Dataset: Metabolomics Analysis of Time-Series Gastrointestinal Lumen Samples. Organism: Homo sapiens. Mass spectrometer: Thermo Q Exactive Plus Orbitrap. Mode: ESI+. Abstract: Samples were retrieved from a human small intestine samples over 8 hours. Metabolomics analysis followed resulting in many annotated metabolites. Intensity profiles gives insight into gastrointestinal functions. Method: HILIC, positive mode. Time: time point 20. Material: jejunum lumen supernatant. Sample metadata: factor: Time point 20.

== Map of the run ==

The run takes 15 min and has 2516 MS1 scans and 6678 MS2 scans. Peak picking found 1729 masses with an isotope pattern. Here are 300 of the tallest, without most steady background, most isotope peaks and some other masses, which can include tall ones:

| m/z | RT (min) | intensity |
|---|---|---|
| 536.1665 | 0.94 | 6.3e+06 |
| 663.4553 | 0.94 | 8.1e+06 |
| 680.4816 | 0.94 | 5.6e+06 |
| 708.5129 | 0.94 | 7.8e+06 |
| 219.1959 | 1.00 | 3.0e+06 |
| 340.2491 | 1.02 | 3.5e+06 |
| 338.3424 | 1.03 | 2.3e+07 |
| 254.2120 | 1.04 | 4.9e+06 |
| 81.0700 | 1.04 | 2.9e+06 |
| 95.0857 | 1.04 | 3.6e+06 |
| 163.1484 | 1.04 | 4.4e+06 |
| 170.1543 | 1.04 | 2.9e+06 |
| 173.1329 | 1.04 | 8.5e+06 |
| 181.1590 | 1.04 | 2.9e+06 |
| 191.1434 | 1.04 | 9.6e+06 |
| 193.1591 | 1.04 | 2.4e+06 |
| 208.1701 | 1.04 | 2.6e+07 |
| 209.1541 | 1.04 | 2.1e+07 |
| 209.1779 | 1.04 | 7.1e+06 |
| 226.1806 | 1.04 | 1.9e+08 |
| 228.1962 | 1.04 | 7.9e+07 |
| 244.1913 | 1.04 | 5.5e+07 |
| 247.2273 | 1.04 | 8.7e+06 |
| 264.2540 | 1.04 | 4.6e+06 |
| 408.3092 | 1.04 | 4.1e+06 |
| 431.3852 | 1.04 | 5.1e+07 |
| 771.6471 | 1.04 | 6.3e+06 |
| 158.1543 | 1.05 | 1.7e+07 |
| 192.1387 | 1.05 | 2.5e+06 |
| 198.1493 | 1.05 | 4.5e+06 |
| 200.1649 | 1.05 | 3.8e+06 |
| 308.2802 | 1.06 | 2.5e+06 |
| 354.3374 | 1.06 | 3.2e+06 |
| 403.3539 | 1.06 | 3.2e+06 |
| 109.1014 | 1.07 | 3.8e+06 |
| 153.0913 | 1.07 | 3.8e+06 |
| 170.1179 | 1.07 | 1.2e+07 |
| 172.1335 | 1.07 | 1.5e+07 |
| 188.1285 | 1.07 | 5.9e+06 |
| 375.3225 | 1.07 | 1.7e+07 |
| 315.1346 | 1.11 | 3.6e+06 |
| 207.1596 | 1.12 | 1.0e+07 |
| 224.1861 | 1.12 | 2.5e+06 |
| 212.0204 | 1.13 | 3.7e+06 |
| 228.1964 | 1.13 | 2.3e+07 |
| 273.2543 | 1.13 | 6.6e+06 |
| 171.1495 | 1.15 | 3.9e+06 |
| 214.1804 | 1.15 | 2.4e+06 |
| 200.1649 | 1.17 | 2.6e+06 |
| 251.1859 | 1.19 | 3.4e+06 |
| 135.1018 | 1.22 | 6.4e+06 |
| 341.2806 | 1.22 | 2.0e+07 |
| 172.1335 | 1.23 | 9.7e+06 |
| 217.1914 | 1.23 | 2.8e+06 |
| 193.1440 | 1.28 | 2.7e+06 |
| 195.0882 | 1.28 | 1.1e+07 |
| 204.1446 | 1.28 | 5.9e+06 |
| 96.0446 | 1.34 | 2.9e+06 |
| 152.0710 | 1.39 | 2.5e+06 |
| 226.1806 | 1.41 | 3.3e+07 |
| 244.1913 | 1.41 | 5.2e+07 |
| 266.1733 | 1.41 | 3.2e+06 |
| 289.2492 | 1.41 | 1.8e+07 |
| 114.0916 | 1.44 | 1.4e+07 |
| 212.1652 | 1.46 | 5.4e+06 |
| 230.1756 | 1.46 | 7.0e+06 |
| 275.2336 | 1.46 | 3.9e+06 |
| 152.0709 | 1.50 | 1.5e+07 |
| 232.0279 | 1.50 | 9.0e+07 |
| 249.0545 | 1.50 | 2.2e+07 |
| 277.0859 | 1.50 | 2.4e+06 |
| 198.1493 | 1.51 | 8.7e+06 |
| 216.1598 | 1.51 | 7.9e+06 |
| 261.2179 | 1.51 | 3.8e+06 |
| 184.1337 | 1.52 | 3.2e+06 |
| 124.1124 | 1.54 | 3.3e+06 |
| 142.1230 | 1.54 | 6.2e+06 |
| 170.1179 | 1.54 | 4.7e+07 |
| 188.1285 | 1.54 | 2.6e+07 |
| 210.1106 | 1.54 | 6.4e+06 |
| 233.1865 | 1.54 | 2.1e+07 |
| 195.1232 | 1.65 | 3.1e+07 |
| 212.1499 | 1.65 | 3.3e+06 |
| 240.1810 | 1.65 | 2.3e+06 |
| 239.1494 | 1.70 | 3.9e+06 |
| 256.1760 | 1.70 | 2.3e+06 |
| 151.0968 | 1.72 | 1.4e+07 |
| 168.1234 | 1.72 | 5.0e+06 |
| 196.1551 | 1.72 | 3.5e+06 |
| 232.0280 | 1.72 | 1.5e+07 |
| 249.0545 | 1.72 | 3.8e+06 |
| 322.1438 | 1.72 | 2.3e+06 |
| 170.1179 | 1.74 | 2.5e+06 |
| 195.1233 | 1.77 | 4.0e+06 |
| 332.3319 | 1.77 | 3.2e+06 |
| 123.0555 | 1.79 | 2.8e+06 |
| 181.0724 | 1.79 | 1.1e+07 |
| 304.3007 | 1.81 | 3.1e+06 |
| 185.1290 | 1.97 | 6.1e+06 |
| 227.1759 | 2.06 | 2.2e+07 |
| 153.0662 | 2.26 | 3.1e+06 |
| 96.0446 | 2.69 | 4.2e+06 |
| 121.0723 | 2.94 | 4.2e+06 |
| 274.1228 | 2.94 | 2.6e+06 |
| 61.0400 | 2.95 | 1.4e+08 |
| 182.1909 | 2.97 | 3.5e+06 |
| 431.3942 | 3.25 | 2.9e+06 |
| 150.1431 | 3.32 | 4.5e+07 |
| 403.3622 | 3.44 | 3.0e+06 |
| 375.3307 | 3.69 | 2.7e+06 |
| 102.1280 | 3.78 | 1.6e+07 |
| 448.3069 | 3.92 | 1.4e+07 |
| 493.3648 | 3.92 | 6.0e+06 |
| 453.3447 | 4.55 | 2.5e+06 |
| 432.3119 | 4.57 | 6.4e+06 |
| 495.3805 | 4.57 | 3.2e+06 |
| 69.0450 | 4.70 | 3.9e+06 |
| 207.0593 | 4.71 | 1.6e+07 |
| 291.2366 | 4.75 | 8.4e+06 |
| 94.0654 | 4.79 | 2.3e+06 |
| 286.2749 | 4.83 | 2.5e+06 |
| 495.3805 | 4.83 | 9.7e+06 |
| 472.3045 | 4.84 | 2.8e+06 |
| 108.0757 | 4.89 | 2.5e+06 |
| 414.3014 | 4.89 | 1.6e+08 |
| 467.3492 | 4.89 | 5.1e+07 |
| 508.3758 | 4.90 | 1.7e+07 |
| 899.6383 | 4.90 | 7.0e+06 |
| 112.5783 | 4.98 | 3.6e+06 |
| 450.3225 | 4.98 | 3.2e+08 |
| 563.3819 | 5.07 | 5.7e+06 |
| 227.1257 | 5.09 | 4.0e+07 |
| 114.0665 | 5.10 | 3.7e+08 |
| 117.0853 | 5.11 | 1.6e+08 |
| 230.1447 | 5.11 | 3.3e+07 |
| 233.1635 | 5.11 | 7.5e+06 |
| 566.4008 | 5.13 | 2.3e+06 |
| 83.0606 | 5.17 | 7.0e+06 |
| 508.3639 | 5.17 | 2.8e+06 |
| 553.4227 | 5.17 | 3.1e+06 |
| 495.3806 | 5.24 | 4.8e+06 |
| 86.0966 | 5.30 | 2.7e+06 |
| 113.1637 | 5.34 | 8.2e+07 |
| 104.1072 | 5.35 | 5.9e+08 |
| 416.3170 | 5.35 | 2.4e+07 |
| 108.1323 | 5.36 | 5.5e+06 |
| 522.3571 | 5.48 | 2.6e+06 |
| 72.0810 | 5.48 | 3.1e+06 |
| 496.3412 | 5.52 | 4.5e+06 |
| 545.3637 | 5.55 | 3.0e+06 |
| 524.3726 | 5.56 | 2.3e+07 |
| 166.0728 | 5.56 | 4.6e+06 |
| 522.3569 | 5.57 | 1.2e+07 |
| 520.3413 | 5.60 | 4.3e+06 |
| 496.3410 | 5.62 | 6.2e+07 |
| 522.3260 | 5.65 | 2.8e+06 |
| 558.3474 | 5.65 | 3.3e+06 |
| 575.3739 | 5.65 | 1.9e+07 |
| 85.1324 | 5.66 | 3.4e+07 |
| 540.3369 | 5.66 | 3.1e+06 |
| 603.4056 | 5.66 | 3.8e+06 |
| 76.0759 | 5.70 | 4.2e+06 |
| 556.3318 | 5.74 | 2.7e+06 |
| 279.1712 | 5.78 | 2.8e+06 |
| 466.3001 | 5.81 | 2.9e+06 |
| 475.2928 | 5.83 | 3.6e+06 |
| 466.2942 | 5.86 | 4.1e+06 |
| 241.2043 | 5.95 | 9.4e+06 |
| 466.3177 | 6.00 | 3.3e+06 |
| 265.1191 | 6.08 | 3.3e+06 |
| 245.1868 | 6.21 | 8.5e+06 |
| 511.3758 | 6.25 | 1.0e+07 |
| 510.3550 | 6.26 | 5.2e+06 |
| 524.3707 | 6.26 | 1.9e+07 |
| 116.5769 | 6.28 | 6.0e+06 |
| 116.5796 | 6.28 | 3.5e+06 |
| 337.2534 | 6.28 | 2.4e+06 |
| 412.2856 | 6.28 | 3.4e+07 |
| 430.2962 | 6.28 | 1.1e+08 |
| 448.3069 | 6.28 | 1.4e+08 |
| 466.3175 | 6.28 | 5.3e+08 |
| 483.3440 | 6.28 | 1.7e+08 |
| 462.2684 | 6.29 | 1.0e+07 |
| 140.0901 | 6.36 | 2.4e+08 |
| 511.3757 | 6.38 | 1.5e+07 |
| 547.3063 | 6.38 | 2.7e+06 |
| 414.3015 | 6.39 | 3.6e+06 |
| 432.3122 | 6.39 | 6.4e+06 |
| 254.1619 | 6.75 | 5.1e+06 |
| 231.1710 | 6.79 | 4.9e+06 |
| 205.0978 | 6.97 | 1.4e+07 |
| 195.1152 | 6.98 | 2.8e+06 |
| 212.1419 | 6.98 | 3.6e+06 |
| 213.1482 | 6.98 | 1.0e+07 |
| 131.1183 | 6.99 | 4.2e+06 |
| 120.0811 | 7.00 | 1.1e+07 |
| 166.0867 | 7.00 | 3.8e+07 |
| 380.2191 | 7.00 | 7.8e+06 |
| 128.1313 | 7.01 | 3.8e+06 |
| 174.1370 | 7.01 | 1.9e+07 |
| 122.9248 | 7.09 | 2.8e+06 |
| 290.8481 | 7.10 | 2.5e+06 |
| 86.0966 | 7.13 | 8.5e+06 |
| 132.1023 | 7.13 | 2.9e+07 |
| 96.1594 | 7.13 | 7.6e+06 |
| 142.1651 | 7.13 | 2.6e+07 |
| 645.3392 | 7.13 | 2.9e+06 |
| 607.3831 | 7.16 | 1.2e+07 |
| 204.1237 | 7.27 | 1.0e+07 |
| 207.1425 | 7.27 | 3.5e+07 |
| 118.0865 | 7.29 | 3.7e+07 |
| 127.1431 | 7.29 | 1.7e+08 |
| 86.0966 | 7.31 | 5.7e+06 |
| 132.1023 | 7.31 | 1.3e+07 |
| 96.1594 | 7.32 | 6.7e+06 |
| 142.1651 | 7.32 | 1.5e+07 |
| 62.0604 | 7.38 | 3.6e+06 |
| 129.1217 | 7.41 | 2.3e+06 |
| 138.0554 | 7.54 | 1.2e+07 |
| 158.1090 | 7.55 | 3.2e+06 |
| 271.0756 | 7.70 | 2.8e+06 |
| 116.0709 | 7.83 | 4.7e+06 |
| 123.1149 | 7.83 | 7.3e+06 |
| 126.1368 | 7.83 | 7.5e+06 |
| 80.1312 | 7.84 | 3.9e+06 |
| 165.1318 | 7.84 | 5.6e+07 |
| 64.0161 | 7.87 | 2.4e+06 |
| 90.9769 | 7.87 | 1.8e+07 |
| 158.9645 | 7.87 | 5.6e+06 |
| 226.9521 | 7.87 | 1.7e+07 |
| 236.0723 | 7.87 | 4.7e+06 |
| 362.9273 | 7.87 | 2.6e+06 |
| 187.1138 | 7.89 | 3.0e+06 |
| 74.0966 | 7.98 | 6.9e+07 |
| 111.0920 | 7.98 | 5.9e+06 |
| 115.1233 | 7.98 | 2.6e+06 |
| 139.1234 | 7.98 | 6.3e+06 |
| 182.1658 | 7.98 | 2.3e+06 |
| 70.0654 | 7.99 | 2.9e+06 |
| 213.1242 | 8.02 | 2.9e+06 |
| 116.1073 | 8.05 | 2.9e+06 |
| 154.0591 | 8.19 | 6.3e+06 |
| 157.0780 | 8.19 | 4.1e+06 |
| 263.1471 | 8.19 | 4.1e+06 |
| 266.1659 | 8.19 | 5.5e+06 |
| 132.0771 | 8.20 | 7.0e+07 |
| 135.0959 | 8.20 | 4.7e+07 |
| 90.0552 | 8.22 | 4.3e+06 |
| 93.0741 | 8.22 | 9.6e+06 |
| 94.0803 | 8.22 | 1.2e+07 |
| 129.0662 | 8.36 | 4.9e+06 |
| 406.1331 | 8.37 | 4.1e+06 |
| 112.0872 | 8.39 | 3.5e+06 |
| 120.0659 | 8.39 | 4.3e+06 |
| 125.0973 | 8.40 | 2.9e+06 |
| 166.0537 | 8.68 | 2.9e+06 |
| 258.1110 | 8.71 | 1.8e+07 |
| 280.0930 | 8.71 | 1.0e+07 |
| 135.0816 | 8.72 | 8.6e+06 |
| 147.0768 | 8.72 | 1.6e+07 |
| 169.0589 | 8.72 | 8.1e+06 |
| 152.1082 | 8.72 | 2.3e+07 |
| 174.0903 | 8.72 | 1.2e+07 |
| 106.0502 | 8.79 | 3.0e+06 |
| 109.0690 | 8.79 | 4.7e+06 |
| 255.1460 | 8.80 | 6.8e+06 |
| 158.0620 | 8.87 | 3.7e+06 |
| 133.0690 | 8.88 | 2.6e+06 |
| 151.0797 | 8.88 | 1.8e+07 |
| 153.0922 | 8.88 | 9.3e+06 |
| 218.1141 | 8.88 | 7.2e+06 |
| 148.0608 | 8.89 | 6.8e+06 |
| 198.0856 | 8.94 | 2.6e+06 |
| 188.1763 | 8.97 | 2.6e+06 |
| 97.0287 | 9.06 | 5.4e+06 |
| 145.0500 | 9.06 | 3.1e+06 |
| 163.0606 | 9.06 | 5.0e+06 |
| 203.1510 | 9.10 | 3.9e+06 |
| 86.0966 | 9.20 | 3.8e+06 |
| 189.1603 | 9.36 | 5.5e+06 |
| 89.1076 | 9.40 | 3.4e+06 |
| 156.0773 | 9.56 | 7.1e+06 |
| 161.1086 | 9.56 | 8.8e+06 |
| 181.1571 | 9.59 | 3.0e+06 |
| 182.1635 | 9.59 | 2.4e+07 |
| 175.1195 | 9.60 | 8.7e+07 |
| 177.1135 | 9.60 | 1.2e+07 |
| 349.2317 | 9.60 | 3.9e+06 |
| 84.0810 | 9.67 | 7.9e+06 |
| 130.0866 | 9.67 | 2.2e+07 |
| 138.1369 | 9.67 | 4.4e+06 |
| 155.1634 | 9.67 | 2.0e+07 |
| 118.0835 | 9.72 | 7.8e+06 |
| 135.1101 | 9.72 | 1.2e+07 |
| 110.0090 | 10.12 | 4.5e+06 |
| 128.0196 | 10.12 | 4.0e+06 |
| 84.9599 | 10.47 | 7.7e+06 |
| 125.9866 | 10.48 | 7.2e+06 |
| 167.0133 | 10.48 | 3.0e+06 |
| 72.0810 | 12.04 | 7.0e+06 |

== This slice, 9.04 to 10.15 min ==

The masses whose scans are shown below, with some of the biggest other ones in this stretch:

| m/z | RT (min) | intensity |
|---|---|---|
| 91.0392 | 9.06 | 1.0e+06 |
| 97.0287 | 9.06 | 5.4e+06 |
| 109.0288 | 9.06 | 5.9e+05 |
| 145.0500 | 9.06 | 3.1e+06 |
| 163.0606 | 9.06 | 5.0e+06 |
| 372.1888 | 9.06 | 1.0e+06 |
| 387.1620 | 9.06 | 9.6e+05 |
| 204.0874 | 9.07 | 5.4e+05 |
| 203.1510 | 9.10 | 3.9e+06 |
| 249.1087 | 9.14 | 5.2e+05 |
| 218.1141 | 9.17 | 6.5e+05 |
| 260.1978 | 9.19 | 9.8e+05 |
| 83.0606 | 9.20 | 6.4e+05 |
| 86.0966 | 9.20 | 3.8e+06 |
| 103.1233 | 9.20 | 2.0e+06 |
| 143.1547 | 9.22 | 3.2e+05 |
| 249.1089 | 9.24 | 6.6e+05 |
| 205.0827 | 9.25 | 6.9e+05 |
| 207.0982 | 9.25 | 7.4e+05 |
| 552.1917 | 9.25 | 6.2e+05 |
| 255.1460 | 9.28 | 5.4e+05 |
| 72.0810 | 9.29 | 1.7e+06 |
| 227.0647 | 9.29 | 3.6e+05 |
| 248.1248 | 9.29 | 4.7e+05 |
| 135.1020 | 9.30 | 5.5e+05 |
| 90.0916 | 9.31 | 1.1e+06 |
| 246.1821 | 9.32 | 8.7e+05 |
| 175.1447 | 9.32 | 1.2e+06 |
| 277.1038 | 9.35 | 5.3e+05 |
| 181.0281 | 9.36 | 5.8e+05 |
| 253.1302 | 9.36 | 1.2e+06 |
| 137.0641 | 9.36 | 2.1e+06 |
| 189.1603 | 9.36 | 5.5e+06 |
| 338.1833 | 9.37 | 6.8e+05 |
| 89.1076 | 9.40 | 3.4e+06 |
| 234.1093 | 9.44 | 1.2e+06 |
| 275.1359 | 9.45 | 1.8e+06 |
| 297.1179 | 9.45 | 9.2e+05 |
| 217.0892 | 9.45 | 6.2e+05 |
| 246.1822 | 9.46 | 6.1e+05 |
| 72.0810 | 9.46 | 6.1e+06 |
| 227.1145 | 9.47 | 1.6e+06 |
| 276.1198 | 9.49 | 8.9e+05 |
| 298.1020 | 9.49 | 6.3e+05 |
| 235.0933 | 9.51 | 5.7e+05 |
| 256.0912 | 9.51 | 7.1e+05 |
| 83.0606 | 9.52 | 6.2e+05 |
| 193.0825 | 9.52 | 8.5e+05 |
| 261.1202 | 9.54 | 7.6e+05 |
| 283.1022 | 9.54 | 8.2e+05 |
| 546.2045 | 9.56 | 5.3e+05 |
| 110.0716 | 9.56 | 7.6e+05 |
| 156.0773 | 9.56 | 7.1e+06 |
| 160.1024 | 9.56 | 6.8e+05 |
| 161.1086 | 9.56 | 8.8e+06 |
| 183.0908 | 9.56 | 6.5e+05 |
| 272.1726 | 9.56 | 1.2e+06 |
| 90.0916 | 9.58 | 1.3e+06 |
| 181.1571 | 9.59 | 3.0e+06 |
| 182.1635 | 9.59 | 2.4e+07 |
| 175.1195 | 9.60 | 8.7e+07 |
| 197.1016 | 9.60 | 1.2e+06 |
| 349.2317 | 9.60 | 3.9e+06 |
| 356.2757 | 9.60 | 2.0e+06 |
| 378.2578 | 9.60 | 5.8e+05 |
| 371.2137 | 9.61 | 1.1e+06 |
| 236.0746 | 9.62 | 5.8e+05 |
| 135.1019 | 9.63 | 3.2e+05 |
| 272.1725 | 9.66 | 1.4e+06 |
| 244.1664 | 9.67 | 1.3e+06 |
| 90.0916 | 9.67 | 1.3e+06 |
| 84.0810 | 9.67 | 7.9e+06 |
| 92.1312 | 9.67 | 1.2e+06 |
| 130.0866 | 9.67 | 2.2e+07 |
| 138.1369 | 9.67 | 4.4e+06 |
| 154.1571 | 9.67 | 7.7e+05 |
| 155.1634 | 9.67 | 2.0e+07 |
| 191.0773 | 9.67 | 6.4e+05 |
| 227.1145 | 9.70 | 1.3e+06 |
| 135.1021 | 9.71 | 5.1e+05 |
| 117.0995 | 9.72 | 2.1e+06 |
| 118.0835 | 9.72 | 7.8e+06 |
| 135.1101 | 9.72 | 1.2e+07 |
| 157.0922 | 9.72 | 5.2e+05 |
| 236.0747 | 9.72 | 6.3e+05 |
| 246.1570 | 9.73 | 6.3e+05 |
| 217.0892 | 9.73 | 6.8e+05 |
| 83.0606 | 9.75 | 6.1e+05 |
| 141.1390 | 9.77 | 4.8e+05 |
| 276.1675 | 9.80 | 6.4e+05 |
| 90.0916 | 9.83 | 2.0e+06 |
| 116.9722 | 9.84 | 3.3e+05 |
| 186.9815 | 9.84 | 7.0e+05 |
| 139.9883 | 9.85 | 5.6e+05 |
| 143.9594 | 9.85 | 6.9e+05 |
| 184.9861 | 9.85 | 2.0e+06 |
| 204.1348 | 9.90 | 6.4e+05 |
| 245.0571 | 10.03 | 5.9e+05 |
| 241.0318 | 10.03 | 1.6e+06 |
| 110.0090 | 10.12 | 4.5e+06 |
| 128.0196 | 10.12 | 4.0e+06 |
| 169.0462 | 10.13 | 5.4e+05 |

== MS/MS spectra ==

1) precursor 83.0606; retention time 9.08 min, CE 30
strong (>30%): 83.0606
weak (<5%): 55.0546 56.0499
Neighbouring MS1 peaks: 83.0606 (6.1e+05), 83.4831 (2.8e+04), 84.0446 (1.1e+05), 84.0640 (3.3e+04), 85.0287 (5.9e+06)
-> Ion C4H7N2+, likely [M+H]+ of C4H6N2; structure open. A better scan would help confirm this.
Annotated peaks:
  56.0499 C3H6N+ loss of HCN
  83.0606 precursor
Chance of each structure for C4H6N2 [M+H]+:
  Fomepizole, Cc1cn[nH]c1, p=0.31
  2-Methylimidazole, Cc1ncc[nH]1, p=0.09
  1-Methylimidazole, Cn1ccnc1, p=0.07
  not listed, p=0.53

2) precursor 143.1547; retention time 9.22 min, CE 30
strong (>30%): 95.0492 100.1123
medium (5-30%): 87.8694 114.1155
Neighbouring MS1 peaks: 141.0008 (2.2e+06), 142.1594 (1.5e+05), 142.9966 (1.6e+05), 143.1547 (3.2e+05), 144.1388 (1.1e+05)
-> Ion C8H19N2+, likely [M+H]+ of C8H18N2; structure open.
Annotated peaks:
  100.1123 C6H14N+ loss of C2H5N

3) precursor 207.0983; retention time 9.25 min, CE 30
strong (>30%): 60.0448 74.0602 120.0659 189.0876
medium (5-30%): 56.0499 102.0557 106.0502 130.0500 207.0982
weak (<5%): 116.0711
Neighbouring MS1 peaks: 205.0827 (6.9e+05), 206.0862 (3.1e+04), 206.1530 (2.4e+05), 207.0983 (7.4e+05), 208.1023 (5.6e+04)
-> [M+H]+ of C7H14N2O5; probably Serinylthreonine, CC(O)C(NC(=O)C(N)CO)C(=O)O or a near isomer.
Annotated peaks:
  56.0499 C3H6N+
  60.0448 C2H6NO+
  74.0602 C3H8NO+
  102.0557 C4H8NO2+
  106.0502 C3H8NO3+
  116.0711 C5H10NO2+ loss of C2H5NO3
  120.0659 C4H10NO3+ loss of C3H5NO2
  130.0500 C5H8NO3+ loss of C2H7NO2
  189.0876 C7H13N2O4+ loss of H2O
  207.0982 precursor

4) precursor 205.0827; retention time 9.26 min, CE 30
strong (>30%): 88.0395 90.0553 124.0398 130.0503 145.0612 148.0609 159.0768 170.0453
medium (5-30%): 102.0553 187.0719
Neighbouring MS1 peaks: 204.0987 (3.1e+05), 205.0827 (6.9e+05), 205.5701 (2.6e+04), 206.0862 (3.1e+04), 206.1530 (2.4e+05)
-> [M+H]+ of C7H12N2O5; probably glycyl-glutamate, NCC(=O)NC(CCC(=O)O)C(=O)O or a near isomer.
Annotated peaks:
  88.0395 C3H6NO2+
  90.0553 C3H8NO2+
  102.0553 C4H8NO2+
  124.0398 C6H6NO2+
  130.0503 C5H8NO3+ loss of C2H5NO2
  145.0612 C5H9N2O3+ loss of C2H4O2
  148.0609 C5H10NO4+ loss of C2H3NO
  159.0768 C6H11N2O3+ loss of CH2O2
  170.0453 C7H8NO4+ loss of H2O + NH3
  187.0719 C7H11N2O4+ loss of H2O

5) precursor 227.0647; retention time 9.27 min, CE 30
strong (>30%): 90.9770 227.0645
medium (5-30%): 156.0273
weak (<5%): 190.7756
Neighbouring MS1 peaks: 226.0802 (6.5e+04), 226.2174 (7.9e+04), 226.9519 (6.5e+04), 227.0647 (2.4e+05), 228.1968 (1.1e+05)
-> Composition C7H12N2NaO5+; not identified further. Another ion of the same compound would help confirm this.

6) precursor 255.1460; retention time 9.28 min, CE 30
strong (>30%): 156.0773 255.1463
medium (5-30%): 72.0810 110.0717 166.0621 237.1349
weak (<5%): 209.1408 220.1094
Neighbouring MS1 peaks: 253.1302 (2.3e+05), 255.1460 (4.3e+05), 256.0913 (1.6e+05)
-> Tentatively valylhistidine, CC(C)C(N)C(=O)NC(Cc1cnc[nH]1)C(=O)O or a related isomer (C11H18N4O3, [M+H]+).
Annotated peaks:
  72.0810 C4H10N+
  110.0717 C5H8N3+
  156.0773 C6H10N3O2+ loss of C5H9NO
  166.0621 C7H8N3O2+ loss of C4H11NO
  237.1349 C11H17N4O2+ loss of H2O
  255.1463 precursor

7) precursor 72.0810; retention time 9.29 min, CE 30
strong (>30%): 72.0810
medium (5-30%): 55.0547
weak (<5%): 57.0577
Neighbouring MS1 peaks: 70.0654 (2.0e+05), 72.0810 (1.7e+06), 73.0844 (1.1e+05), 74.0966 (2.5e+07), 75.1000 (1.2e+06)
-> Composition C4H10N+; not identified further. Possibly formed in the source.
Annotated peaks:
  55.0547 C4H7+ loss of NH3
  72.0810 precursor

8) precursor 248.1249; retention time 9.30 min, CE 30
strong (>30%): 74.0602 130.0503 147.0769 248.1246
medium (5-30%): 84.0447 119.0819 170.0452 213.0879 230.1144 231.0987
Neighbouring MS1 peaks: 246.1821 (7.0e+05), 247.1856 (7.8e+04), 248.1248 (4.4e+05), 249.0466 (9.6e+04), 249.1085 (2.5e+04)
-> Tentatively H-thr-gln-oh, CC(O)C(N)C(=O)NC(CCC(N)=O)C(=O)O or a related isomer (C9H17N3O5, [M+H]+).
Annotated peaks:
  74.0602 C3H8NO+
  84.0447 C4H6NO+
  119.0819 C4H11N2O2+
  130.0503 C5H8NO3+
  147.0769 C5H11N2O3+
  170.0452 C7H8NO4+
  213.0879 C9H13N2O4+ loss of H2O + NH3
  230.1144 C9H16N3O4+ loss of H2O
  231.0987 C9H15N2O5+ loss of NH3
  248.1246 precursor

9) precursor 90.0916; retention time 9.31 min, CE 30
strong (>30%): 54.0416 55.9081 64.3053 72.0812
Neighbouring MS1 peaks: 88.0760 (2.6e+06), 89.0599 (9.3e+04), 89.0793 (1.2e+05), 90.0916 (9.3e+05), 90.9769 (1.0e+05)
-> Ion C4H12NO+, likely [M+H]+ of C4H11NO; structure open. Some main peaks are unassigned, so the spectrum may be mixed.

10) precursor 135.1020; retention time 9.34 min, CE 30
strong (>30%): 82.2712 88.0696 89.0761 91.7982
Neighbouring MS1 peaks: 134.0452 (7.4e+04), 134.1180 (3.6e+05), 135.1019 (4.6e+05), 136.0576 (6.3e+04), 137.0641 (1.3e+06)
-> Composition C6H15O3+; not identified further. A better scan would help confirm this. Some main peaks are unassigned, so the spectrum may be mixed.

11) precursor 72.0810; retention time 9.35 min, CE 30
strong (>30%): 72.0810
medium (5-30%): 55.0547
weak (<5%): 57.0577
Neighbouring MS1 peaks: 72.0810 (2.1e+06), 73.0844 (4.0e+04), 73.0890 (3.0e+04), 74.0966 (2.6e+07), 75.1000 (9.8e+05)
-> Composition C4H10N+; not identified further. Possibly formed in the source.
Annotated peaks:
  55.0547 C4H7+ loss of NH3
  72.0810 precursor

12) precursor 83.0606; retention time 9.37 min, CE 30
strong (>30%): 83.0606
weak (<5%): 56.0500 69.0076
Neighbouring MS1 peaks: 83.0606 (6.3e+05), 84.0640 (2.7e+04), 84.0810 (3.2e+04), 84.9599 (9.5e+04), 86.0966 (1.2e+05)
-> Ion C4H7N2+, likely [M+H]+ of C4H6N2; structure open. A better scan would help confirm this.
Annotated peaks:
  56.0500 C3H6N+ loss of HCN
  83.0606 precursor
Chance of each structure for C4H6N2 [M+H]+:
  Fomepizole, Cc1cn[nH]c1, p=0.31
  4-methylimidazole, Cc1cnc[nH]1, p=0.05
  N-methylpyrazole, Cn1cccn1, p=0.03
  5-methyl-1H-pyrazole, Cc1ccn[nH]1, p=0.03
  1-Methylimidazole, Cn1ccnc1, p=0.03
  not listed, p=0.55

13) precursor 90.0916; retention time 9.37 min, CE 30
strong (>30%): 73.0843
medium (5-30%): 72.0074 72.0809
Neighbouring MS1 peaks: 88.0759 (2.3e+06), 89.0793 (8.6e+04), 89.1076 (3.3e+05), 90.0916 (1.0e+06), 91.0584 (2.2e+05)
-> Ion C4H12NO+, likely [M+H]+ of C4H11NO; structure open. Some main peaks are unassigned, so the spectrum may be mixed.

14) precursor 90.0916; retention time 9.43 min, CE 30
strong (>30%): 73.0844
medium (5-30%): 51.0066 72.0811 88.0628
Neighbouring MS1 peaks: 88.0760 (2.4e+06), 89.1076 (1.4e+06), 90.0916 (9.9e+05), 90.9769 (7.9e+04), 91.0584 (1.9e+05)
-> Ion C4H12NO+, likely [M+H]+ of C4H11NO; structure open. Some main peaks are unassigned, so the spectrum may be mixed.

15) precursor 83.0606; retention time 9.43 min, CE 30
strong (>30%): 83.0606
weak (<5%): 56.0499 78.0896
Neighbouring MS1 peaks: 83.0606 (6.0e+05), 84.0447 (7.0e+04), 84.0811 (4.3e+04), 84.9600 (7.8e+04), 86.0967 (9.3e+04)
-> Ion C4H7N2+, likely [M+H]+ of C4H6N2; structure open. Class: Azoles. A better scan would help confirm this.
Annotated peaks:
  56.0499 C3H6N+ loss of HCN
  83.0606 precursor
Chance of each structure for C4H6N2 [M+H]+:
  Fomepizole, Cc1cn[nH]c1, p=0.47
  4-methylimidazole, Cc1cnc[nH]1, p=0.05
  N-methylpyrazole, Cn1cccn1, p=0.03
  not listed, p=0.45

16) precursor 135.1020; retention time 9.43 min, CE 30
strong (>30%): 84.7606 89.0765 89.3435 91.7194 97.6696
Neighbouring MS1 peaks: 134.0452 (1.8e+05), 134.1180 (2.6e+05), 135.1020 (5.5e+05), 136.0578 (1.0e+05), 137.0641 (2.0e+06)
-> Composition C6H15O3+; not identified further. A better scan would help confirm this. Some main peaks are unassigned, so the spectrum may be mixed.

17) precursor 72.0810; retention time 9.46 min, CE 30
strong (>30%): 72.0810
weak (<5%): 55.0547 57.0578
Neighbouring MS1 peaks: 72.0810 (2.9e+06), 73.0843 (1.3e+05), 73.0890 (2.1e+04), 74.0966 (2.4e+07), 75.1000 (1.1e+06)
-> Composition C4H10N+; not identified further.
Annotated peaks:
  55.0547 C4H7+ loss of NH3
  72.0810 precursor

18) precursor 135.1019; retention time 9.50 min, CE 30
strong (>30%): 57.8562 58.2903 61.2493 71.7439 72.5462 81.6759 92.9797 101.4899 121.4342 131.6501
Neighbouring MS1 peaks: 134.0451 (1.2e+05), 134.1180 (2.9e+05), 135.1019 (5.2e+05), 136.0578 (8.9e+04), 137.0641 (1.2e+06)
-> Composition C6H15O3+; not identified further. A better scan would help confirm this. Some main peaks are unassigned, so the spectrum may be mixed.

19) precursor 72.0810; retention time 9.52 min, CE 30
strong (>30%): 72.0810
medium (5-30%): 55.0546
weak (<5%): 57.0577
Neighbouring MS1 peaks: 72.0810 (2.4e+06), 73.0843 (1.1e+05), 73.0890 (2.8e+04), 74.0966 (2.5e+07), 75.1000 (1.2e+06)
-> Composition C4H10N+; not identified further. Possibly formed in the source.
Annotated peaks:
  55.0546 C4H7+ loss of NH3
  72.0810 precursor

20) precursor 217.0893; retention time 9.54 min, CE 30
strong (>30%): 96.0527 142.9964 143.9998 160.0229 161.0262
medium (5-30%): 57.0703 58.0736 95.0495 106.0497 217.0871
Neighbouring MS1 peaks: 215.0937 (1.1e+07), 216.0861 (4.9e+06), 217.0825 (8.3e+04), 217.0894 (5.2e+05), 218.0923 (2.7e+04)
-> Probably not a sample metabolite as such: magnesium adduct ion, MgC4H16N3O4Na+.

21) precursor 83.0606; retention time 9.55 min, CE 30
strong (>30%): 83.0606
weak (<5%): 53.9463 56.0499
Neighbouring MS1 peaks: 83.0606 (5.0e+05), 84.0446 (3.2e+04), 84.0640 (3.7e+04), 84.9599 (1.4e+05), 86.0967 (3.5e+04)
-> Ion C4H7N2+, likely [M+H]+ of C4H6N2; structure open. A better scan would help confirm this.
Annotated peaks:
  56.0499 C3H6N+ loss of HCN
  83.0606 precursor
Chance of each structure for C4H6N2 [M+H]+:
  Fomepizole, Cc1cn[nH]c1, p=0.29
  2-Methylimidazole, Cc1ncc[nH]1, p=0.09
  1-Methylimidazole, Cn1ccnc1, p=0.07
  not listed, p=0.55

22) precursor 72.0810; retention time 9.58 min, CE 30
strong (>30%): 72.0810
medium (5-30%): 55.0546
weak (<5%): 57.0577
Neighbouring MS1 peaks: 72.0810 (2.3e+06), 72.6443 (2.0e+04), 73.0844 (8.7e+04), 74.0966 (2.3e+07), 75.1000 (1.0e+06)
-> Composition C4H10N+; not identified further.
Annotated peaks:
  55.0546 C4H7+ loss of NH3
  72.0810 precursor

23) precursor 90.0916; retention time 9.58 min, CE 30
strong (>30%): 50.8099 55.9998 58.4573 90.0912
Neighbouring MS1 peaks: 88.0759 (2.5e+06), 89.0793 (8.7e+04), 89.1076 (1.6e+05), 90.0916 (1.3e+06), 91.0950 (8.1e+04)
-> Composition C4H12NO+; not identified further. A better scan would help confirm this. Some main peaks are unassigned, so the spectrum may be mixed.

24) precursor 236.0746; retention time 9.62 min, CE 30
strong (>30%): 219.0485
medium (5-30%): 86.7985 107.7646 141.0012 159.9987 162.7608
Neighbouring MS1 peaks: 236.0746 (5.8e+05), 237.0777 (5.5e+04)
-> Composition C12H14NO2S+; not identified further.
Annotated peaks:
  141.0012 C6H5O2S+ loss of C6H9N
  219.0485 C12H11O2S+ loss of NH3

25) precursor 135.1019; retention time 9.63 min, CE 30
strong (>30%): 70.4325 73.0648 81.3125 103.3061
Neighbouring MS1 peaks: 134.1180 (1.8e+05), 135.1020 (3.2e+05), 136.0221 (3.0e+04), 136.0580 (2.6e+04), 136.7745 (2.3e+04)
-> Composition C6H15O3+; not identified further. A better scan would help confirm this. Some main peaks are unassigned, so the spectrum may be mixed.

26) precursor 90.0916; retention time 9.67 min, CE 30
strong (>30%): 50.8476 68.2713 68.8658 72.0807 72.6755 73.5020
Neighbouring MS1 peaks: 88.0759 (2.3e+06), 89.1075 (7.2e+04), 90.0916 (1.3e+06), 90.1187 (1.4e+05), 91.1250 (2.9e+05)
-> Composition C4H12NO+; not identified further. A better scan would help confirm this.

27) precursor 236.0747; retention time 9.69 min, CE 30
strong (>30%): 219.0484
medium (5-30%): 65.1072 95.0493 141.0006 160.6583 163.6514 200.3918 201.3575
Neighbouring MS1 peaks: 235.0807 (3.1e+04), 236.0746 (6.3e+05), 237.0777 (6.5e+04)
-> Best structure, with high confidence: Diphenylsulfone, O=S(=O)(c1ccccc1)c1ccccc1 (C12H10O2S, [M+NH4]+).
Annotated peaks:
  95.0493 C6H7O+
  141.0006 C6H5O2S+ (*S(=O)(=O)c1ccccc1)
  219.0484 C12H11O2S+ loss of NH3
Chance of each structure for C12H10O2S [M+NH4]+:
  Diphenylsulfone, O=S(=O)(c1ccccc1)c1ccccc1, p=0.95
  not listed, p=0.05

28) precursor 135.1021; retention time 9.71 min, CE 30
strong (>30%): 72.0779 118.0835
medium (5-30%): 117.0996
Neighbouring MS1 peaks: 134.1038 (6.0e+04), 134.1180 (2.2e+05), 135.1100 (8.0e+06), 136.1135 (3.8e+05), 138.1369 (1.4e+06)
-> Best ion formula, uncertain: C6H15O3+. Some main peaks are unassigned, so the spectrum may be mixed. The spectrum may be mixed.

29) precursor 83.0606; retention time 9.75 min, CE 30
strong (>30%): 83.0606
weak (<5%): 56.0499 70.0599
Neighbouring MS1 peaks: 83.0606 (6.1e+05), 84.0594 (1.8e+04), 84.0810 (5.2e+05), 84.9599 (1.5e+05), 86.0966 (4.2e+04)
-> Tentatively Fomepizole, Cc1cn[nH]c1 (C4H6N2, [M+H]+).
Annotated peaks:
  56.0499 C3H6N+ loss of HCN
  83.0606 precursor
Chance of each structure for C4H6N2 [M+H]+:
  Fomepizole, Cc1cn[nH]c1, p=0.65
  4-methylimidazole, Cc1cnc[nH]1, p=0.09
  not listed, p=0.26

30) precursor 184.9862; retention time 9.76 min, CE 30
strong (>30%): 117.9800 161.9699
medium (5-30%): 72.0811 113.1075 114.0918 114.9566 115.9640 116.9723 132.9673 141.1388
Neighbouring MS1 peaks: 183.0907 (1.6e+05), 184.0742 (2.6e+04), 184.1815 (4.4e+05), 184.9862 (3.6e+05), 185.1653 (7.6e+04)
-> Likely inorganic or metal-containing ion.

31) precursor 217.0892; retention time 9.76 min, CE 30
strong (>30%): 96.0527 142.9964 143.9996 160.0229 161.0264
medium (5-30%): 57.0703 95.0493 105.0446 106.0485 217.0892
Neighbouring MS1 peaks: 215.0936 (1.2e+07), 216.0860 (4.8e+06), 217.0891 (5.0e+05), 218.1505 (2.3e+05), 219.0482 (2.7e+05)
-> Probably not a sample metabolite as such: magnesium adduct ion, MgC4H16N3O4Na+.

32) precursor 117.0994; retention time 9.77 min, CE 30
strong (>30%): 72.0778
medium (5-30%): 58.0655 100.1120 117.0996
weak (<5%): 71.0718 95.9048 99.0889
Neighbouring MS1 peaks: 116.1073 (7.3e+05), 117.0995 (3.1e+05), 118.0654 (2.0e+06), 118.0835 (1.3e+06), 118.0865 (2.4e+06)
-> Precursor loses CH3NO to 72.0778. No formula scored well. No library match. The spectrum may be mixed.

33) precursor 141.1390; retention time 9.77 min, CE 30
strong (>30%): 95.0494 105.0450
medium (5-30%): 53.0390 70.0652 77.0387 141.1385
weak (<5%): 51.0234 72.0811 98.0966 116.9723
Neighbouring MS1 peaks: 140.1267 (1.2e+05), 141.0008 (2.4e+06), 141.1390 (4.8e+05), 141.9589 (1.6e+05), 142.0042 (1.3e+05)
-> Ion C8H17N2+, likely [M+H]+ of C8H16N2; structure open. Some main peaks are unassigned, so the spectrum may be mixed. The spectrum may be mixed.

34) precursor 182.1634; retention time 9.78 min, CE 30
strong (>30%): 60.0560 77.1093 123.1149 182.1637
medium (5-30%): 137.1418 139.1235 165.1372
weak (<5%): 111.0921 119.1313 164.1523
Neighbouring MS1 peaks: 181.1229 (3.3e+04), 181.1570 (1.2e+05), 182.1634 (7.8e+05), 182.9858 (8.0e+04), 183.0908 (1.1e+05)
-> Precursor loses NH3 to 165.1372, CH3NO to 137.1418. No formula scored well. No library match.

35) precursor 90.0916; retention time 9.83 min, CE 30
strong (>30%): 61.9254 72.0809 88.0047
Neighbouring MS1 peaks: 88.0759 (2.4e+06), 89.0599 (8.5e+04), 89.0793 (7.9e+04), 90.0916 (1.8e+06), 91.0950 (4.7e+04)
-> Ion C4H12NO+, likely [M+H]+ of C4H11NO; structure open.

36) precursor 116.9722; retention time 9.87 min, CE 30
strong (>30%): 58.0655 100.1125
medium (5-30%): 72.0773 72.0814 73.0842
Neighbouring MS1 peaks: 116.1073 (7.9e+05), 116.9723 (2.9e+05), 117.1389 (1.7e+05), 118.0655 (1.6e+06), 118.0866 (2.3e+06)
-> No formula scored well. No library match.

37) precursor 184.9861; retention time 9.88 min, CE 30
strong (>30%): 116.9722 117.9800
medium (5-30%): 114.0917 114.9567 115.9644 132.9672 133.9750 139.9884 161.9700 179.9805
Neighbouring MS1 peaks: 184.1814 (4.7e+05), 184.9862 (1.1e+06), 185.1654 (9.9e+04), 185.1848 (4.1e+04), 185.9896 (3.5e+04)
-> Likely inorganic or metal-containing ion.

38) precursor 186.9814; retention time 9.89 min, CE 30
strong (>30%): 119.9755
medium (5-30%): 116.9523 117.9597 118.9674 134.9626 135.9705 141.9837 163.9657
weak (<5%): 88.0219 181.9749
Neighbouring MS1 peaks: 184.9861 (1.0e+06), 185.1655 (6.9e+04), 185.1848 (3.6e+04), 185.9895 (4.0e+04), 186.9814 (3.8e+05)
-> Likely inorganic or metal-containing ion.

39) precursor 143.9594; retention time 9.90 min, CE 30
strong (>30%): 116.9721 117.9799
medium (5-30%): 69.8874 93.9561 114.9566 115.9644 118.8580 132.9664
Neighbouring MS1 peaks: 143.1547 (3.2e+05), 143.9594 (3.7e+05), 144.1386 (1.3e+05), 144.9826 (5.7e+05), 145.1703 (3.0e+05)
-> Likely inorganic or metal-containing ion.

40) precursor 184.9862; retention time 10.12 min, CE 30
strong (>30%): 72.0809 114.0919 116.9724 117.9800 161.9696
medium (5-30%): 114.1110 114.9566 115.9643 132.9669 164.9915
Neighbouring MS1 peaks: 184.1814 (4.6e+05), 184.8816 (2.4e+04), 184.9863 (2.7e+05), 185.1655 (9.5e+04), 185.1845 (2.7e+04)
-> Likely inorganic or metal-containing ion.

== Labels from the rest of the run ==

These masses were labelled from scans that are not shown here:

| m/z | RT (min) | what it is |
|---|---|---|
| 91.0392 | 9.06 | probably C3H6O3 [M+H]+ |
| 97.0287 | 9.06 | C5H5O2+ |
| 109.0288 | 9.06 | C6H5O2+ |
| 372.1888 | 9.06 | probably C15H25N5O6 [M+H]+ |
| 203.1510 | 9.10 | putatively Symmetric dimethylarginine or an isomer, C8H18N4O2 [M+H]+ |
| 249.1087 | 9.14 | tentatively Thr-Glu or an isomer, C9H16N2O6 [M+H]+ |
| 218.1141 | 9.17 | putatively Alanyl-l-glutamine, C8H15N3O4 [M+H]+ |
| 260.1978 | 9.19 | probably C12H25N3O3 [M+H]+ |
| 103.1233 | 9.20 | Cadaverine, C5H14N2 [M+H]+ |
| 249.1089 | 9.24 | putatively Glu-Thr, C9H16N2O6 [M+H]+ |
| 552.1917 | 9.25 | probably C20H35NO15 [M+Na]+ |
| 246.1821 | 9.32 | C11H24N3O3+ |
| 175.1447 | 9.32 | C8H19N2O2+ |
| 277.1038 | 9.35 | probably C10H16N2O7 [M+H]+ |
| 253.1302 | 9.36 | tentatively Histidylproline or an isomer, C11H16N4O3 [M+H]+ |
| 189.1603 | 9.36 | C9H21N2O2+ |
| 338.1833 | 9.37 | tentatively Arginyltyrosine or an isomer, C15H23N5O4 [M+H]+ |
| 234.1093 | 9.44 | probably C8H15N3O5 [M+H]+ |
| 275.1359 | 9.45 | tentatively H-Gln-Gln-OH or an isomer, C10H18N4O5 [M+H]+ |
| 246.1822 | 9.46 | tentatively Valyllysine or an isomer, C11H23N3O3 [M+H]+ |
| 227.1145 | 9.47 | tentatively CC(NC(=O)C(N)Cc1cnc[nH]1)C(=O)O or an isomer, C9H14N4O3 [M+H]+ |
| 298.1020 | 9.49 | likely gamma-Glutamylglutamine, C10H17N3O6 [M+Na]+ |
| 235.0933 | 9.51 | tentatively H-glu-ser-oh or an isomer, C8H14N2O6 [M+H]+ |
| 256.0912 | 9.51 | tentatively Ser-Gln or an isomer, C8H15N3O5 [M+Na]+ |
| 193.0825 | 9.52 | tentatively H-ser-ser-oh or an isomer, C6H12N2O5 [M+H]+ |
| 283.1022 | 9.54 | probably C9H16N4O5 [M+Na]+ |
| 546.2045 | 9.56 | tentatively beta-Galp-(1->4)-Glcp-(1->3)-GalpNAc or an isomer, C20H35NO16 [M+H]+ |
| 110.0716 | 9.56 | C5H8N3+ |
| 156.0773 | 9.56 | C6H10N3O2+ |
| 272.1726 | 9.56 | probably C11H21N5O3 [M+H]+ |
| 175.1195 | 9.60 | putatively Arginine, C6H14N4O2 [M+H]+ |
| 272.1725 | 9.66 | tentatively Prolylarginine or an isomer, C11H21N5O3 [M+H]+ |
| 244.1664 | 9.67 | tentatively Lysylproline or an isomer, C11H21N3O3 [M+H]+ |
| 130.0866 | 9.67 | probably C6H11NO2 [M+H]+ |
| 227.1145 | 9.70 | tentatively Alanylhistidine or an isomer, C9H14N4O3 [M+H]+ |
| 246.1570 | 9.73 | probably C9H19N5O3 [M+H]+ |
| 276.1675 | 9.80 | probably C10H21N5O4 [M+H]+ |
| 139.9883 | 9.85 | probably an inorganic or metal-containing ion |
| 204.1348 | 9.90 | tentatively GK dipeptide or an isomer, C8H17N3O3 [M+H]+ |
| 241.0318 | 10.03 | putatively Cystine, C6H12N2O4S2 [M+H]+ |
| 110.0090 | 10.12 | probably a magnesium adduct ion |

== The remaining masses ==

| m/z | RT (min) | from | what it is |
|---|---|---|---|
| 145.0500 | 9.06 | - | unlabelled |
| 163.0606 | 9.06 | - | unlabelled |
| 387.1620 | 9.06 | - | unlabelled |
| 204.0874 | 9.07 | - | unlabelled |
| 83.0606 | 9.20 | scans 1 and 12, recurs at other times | probably C4H6N2 [M+H]+ (perhaps background, or a peak's tail) |
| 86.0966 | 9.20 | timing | probably [M+H-NH3]+ of the molecule that gives 103.1233 (Cadaverine) |
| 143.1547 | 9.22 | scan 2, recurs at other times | probably C8H18N2 [M+H]+ (perhaps background, or a peak's tail) |
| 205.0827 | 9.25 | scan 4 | likely glycyl-glutamate or an isomer, C7H12N2O5 [M+H]+ |
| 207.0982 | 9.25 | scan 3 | likely Serinylthreonine or an isomer, C7H14N2O5 [M+H]+ |
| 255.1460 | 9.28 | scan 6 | tentatively valylhistidine or an isomer, C11H18N4O3 [M+H]+ |
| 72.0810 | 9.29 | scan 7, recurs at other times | C4H10N+ (perhaps background, or a peak's tail) |
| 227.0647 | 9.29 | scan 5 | probably C7H12N2NaO5+ |
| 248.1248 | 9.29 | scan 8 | tentatively H-thr-gln-oh or an isomer, C9H17N3O5 [M+H]+ |
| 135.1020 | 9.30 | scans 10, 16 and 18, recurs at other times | probably C6H15O3+ (the spectrum may be mixed) (perhaps background, or a peak's tail) |
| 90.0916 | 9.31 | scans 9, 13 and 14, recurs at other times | probably C4H11NO [M+H]+ (the spectrum may be mixed) (perhaps background, or a peak's tail) |
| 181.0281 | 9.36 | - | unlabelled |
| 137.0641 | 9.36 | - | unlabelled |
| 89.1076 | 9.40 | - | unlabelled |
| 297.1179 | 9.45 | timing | probably [M+Na]+ of the molecule that gives 275.1359 (tentatively H-Gln-Gln-OH or an isomer) |
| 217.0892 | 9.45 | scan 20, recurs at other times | probably a magnesium adduct ion (perhaps background, or a peak's tail) |
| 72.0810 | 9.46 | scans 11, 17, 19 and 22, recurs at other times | C4H10N+ (perhaps background, or a peak's tail) |
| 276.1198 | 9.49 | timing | probably [M+H]+ of the molecule that gives 298.1020 (likely gamma-Glutamylglutamine) |
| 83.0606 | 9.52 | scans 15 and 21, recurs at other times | probably C4H6N2 [M+H]+ (perhaps background, or a peak's tail) |
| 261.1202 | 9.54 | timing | probably [M+H]+ of the molecule that gives 283.1022 (C9H16N4O5) |
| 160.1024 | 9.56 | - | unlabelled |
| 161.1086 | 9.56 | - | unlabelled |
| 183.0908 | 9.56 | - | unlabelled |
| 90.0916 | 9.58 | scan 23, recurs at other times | probably C4H12NO+ (the spectrum may be mixed) (perhaps background, or a peak's tail) |
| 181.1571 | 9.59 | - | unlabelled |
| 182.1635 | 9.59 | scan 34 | unlabelled |
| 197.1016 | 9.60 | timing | probably [M+Na]+ of the molecule that gives 175.1195 (putatively Arginine) |
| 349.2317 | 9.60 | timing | probably [2M+H]+ of the molecule that gives 175.1195 (putatively Arginine) |
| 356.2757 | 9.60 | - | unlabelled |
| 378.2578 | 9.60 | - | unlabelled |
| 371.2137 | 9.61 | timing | probably [2M+Na]+ of the molecule that gives 175.1195 (putatively Arginine) |
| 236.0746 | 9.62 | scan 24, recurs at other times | C12H14NO2S+ (perhaps background, or a peak's tail) |
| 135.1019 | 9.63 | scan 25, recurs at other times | probably C6H15O3+ (the spectrum may be mixed) (perhaps background, or a peak's tail) |
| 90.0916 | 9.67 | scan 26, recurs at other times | probably C4H12NO+ (perhaps background, or a peak's tail) |
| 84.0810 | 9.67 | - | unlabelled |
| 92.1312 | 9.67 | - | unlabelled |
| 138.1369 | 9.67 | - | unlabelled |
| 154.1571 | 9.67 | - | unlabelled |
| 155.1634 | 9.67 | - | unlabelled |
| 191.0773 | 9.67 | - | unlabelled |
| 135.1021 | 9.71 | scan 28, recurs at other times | tentatively C6H15O3+ (the spectrum may be mixed) (perhaps background, or a peak's tail) |
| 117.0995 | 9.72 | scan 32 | unlabelled |
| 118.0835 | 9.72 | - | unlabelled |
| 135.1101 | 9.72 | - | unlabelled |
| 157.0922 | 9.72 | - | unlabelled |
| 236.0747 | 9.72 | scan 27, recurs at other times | Diphenylsulfone, C12H10O2S [M+NH4]+, usually a lab contaminant (perhaps background, or a peak's tail) |
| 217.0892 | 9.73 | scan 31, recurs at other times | probably a magnesium adduct ion (perhaps background, or a peak's tail) |
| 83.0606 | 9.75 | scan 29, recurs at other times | tentatively Fomepizole, C4H6N2 [M+H]+ (perhaps background, or a peak's tail) |
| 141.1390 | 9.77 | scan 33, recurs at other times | probably C8H16N2 [M+H]+ (the spectrum may be mixed) (perhaps background, or a peak's tail) |
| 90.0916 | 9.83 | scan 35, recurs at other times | probably C4H11NO [M+H]+ (perhaps background, or a peak's tail) |
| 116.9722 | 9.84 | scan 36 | unlabelled |
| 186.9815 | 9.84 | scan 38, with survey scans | probably an isotope peak of 184.9861 |
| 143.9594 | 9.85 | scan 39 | probably an inorganic or metal-containing ion |
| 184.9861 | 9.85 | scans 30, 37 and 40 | probably an inorganic or metal-containing ion |
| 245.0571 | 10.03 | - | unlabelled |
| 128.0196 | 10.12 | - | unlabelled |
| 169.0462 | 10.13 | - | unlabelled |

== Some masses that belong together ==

- At 9.20 min, 2 masses probably come from one molecule, Cadaverine (C5H14N2): 103.1233 [M+H]+ and 86.0966 [M+H-NH3]+.
- At 9.45 min, 2 masses probably come from one molecule, tentatively H-Gln-Gln-OH or an isomer (C10H18N4O5): 275.1359 [M+H]+ and 297.1179 [M+Na]+.
- At 9.49 min, 2 masses probably come from one molecule, likely gamma-Glutamylglutamine (C10H17N3O6): 298.1020 [M+Na]+ and 276.1198 [M+H]+.
- At 9.54 min, 2 masses probably come from one molecule, C9H16N4O5: 283.1022 [M+Na]+ and 261.1202 [M+H]+.
- At 9.60 min, 4 masses probably come from one molecule, putatively Arginine (C6H14N4O2): 175.1195 [M+H]+, 197.1016 [M+Na]+, 349.2317 [2M+H]+ and 371.2137 [2M+Na]+.